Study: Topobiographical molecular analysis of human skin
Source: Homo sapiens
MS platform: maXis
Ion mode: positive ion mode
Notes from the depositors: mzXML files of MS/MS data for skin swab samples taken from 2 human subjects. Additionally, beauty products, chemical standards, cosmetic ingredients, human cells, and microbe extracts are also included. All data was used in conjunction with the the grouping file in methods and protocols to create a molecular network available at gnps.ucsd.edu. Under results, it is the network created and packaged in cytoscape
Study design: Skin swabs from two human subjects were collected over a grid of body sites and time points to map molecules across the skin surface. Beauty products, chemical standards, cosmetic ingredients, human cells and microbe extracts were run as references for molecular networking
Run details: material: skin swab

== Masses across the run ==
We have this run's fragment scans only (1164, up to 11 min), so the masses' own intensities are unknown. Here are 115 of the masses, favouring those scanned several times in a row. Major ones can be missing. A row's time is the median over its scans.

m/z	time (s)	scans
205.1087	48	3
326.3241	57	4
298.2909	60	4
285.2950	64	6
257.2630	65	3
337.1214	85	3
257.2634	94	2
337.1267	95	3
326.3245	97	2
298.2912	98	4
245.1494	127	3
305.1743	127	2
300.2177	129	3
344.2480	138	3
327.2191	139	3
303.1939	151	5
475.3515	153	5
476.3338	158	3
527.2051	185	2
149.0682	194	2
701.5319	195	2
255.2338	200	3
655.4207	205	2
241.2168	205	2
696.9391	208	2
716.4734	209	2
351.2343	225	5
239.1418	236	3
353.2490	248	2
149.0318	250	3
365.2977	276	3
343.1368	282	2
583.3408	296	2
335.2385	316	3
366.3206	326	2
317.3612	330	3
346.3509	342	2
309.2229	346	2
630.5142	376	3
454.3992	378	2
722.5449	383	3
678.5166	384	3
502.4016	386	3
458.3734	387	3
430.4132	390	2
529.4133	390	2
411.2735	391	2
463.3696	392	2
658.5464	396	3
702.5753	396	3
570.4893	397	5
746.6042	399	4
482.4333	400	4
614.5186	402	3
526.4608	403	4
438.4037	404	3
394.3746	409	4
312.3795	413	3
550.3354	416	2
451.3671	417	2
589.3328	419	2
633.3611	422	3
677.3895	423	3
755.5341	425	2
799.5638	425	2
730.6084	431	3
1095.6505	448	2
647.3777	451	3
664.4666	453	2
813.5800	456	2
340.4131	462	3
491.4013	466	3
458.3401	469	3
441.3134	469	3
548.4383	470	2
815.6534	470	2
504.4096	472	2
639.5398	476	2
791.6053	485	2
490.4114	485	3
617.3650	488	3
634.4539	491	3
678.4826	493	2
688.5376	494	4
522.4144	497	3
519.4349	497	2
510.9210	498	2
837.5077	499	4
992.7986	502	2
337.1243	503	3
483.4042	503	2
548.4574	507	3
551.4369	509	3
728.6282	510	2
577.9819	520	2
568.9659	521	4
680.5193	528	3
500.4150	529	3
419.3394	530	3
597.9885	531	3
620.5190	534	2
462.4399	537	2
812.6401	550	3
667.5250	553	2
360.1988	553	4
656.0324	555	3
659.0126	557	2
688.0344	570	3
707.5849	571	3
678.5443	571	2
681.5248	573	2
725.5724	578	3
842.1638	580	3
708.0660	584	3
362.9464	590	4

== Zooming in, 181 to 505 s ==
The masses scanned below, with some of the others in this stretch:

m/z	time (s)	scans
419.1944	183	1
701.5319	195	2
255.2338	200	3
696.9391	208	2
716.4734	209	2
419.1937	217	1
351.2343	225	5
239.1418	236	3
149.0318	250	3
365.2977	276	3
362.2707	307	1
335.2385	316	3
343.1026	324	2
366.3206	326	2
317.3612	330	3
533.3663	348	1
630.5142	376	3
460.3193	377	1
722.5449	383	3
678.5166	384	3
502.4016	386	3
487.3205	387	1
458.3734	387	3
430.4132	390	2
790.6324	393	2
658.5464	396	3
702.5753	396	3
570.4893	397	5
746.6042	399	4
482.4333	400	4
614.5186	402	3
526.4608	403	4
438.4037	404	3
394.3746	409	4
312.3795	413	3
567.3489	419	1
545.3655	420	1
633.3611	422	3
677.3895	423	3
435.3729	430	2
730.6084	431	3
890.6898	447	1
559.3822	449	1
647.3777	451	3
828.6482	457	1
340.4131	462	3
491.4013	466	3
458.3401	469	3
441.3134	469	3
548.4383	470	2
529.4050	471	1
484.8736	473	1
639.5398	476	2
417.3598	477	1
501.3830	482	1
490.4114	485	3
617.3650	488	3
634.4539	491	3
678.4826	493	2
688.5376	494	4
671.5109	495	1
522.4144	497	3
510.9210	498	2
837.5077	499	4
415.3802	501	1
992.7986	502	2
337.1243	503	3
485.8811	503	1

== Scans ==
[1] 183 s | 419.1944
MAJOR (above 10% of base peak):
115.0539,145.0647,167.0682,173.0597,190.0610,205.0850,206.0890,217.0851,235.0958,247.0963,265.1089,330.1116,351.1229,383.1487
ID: Likely metal adduct ion. Estimated probability 0.56.

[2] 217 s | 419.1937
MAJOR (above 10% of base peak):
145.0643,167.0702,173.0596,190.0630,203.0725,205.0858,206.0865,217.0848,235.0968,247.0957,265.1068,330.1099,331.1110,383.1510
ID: Likely metal adduct ion. Estimated probability 0.56.

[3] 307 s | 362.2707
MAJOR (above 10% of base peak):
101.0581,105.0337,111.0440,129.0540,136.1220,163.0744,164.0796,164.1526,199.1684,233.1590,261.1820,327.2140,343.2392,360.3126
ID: Tentative composition C22H36NO3+. Estimated probability 0.68.
Peaks:
  101.0581 C5H9O2+
  105.0337 C7H5O+
  111.0440 C6H7O2+
  129.0540 C6H9O3+
  163.0744 C10H11O2+
  199.1684 C12H23O2+
  261.1820 C17H25O2+

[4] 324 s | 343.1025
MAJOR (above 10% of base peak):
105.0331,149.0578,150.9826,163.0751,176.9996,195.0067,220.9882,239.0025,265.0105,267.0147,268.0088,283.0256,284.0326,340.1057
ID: Tentative composition C15H19O9+. The call may need more than this one scan.

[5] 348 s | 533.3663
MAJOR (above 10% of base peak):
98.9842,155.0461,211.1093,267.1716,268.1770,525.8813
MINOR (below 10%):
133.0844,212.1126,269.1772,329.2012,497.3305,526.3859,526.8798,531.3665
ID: Tentative composition C26H54NaO9+. Another ion of the same compound would help confirm this. Estimated probability 0.69.
Peaks:
  133.0844 C6H13O3+

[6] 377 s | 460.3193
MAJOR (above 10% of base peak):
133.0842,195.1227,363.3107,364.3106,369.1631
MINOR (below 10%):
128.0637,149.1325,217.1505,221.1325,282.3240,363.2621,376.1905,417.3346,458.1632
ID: Tentative composition C22H47NNaO7+. Another ion of the same compound would help confirm this. Estimated probability 0.58.
Peaks:
  133.0842 C6H13O3+
  149.1325 C11H17+
  195.1227 C8H19O5+
  363.3107 C20H43O5+ (loss of C2H4NNaO2)

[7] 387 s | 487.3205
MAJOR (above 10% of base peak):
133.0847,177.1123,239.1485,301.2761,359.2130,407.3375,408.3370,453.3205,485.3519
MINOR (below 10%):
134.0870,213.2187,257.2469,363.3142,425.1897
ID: Tentative composition C24H48NaO8+. Another ion of the same compound would help confirm this. Estimated probability 0.51.
Peaks:
  133.0847 C6H13O3+
  177.1123 C8H17O4+
  213.2187 C14H29O+
  239.1485 C10H23O6+
  257.2469 C16H33O2+
  407.3375 C22H47O6+ (loss of C2HNaO2)

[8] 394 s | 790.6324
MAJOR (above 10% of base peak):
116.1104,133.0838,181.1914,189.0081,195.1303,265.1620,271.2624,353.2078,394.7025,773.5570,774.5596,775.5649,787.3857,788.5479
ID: Tentative composition C44H89NO8P+.

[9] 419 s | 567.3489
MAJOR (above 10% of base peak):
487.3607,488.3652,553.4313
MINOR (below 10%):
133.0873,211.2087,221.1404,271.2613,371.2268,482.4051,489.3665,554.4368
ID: C29H52NaO9+; most likely C29H52O9 as [M+Na]+. No structure assigned. Another ion of the same compound would help confirm this. Estimated probability 0.73.

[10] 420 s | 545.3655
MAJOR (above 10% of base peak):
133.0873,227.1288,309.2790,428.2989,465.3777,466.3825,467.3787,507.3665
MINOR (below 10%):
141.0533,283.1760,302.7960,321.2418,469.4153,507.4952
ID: Appears at about the same time as scan 9, and the two masses fit one molecule, C29H52O9, as [M+Na]+ there and [M+H]+ here. So this ion is probably C29H53O9+.

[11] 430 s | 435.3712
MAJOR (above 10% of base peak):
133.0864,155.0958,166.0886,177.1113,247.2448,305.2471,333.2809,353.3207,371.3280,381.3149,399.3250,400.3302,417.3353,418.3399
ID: Tentative composition C24H51O6+. A better scan would help confirm this. Much of the strong signal is not assigned to this ion.

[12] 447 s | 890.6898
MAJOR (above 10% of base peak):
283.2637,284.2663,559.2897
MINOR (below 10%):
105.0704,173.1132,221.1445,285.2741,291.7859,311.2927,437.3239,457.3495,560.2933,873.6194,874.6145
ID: Tentative composition C49H97NO10P+.
Peaks:
  283.2637 C18H35O2+
  457.3495 C26H49O6+

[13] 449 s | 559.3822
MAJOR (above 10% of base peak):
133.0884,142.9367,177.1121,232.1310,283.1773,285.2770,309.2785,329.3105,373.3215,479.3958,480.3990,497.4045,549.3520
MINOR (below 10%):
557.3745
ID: Tentative composition C30H55O9+. Another ion of the same compound would help confirm this.

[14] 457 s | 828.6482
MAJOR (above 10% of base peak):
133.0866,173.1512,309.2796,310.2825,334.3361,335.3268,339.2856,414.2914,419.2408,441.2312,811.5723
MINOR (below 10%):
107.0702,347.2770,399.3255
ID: Tentatively the lipid PE 42:2 (C47H90NO8P, [M+H]+). Estimated probability 0.58.
Peaks:
  107.0702 C4H11O3+
  173.1512 C10H21O2+
  309.2796 C20H37O2+
  335.3268 C23H43O+
  339.2856 C21H39O3+
  347.2770 C19H39O5+
  399.3255 C27H43O2+

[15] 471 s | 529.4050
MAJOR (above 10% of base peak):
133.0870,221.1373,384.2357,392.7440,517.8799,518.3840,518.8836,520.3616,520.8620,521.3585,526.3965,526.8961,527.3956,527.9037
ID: Tentative composition C28H58NaO7+. Another ion of the same compound would help confirm this.

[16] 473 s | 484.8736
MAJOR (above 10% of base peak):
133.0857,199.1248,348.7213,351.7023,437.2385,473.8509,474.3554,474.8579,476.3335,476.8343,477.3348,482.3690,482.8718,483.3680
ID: Likely inorganic or metal-containing ion. Estimated probability 0.80.

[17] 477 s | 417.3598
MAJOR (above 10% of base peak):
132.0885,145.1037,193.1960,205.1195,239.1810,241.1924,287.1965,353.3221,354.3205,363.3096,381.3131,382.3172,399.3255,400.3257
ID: Tentative composition C24H49O5+. The call may need more than this one scan. Much of the strong signal is not assigned to this ion.

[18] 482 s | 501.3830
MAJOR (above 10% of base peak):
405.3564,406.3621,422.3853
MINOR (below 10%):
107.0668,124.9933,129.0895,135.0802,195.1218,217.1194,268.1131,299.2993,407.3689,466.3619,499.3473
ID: Tentative composition C28H53O7+.
Peaks:
  129.0895 C7H13O2+
  135.0802 C9H11O+
  195.1218 C8H19O5+
  217.1194 C14H17O2+
  405.3564 C23H49O5+ (loss of C5H4O2)

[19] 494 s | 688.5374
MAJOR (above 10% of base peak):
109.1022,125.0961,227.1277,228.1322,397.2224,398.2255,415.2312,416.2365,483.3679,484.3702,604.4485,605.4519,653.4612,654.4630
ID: Tentative composition C38H74NO9+. Much of the strong signal is not assigned to this ion.

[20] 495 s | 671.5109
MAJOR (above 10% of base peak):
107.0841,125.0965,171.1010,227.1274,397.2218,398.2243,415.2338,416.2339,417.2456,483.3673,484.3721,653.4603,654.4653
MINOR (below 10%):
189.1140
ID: Tentative composition C38H71O9+. Estimated probability 0.54.
Peaks:
  107.0841 C8H11+
  125.0965 C8H13O+
  171.1010 C9H15O3+
  227.1274 C12H19O4+
  415.2338 C21H35O8+
  417.2456 C21H37O8+
  483.3673 C28H51O6+

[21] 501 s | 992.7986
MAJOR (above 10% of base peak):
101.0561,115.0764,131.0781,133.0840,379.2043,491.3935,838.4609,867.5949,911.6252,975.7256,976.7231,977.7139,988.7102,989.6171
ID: Tentative composition C61H111KNO6+. Another ion of the same compound would help confirm this.

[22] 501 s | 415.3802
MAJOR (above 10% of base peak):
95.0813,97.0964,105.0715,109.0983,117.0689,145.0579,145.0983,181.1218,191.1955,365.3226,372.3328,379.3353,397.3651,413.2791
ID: Tentative composition C25H51O4+.

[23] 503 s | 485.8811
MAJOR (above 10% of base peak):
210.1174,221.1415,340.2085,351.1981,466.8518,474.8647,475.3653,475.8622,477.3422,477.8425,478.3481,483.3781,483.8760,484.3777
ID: Likely metal adduct ion. Estimated probability 0.52.

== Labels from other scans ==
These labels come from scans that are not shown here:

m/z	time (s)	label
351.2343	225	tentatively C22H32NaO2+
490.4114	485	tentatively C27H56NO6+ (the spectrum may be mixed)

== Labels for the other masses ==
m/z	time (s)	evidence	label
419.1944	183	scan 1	probably a metal adduct ion
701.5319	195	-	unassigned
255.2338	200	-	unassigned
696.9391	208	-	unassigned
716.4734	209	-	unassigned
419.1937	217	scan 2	probably a metal adduct ion
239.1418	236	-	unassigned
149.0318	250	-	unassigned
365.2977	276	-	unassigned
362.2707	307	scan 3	tentatively C22H36NO3+
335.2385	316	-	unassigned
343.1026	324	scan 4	tentatively C15H19O9+
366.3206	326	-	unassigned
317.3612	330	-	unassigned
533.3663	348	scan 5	tentatively C26H54NaO9+
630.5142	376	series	probably a PEG-type polymer or detergent, in a series with steps of C2H4O
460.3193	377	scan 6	tentatively C22H47NNaO7+
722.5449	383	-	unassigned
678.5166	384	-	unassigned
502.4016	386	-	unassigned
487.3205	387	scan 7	tentatively C24H48NaO8+
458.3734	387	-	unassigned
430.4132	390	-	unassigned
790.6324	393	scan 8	tentatively C44H89NO8P+, in a PEG-type series, so probably a contaminant
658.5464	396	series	probably a PEG-type polymer or detergent, in a series with steps of C2H4O
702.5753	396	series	probably a PEG-type polymer or detergent, in a series with steps of C2H4O
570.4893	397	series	probably a PEG-type polymer or detergent, in a series with steps of C2H4O
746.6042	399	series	probably a PEG-type polymer or detergent, in a series with steps of C2H4O
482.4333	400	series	probably a PEG-type polymer or detergent, in a series with steps of C2H4O
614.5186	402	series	probably a PEG-type polymer or detergent, in a series with steps of C2H4O
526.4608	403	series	probably a PEG-type polymer or detergent, in a series with steps of C2H4O
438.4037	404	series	probably a PEG-type polymer or detergent, in a series with steps of C2H4O
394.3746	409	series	probably a PEG-type polymer or detergent, in a series with steps of C2H4O
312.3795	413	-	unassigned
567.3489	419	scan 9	probably C29H52O9 [M+Na]+
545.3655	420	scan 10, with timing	probably [M+H]+ of the molecule that gives 567.3489 (C29H52O9)
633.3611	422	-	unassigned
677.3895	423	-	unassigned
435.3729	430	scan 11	tentatively C24H51O6+ (the spectrum may be mixed)
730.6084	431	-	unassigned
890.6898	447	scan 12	tentatively C49H97NO10P+
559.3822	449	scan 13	tentatively C30H55O9+
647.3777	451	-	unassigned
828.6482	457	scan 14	tentatively PE 42:2, C47H90NO8P [M+H]+
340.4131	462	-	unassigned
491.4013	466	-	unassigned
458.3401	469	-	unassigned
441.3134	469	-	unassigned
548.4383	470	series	probably a PEG-type polymer or detergent, in a series with steps of C2H4O
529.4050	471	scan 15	tentatively C28H58NaO7+
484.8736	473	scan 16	probably an inorganic or metal-containing ion
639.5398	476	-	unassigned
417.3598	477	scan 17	tentatively C24H49O5+ (the spectrum may be mixed)
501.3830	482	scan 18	tentatively C28H53O7+
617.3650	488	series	probably a PEG-type polymer or detergent, in a series with steps of C2H4O
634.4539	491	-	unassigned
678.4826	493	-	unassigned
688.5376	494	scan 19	tentatively C38H74NO9+ (the spectrum may be mixed)
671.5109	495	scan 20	tentatively C38H71O9+
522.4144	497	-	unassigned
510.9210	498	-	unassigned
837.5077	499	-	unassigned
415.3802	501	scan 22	tentatively C25H51O4+
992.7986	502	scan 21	tentatively C61H111KNO6+
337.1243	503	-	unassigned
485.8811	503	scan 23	probably a metal adduct ion

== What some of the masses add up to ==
- At 419 s, 2 masses probably come from one molecule, C29H52O9: 567.3489 [M+Na]+ and 545.3655 [M+H]+.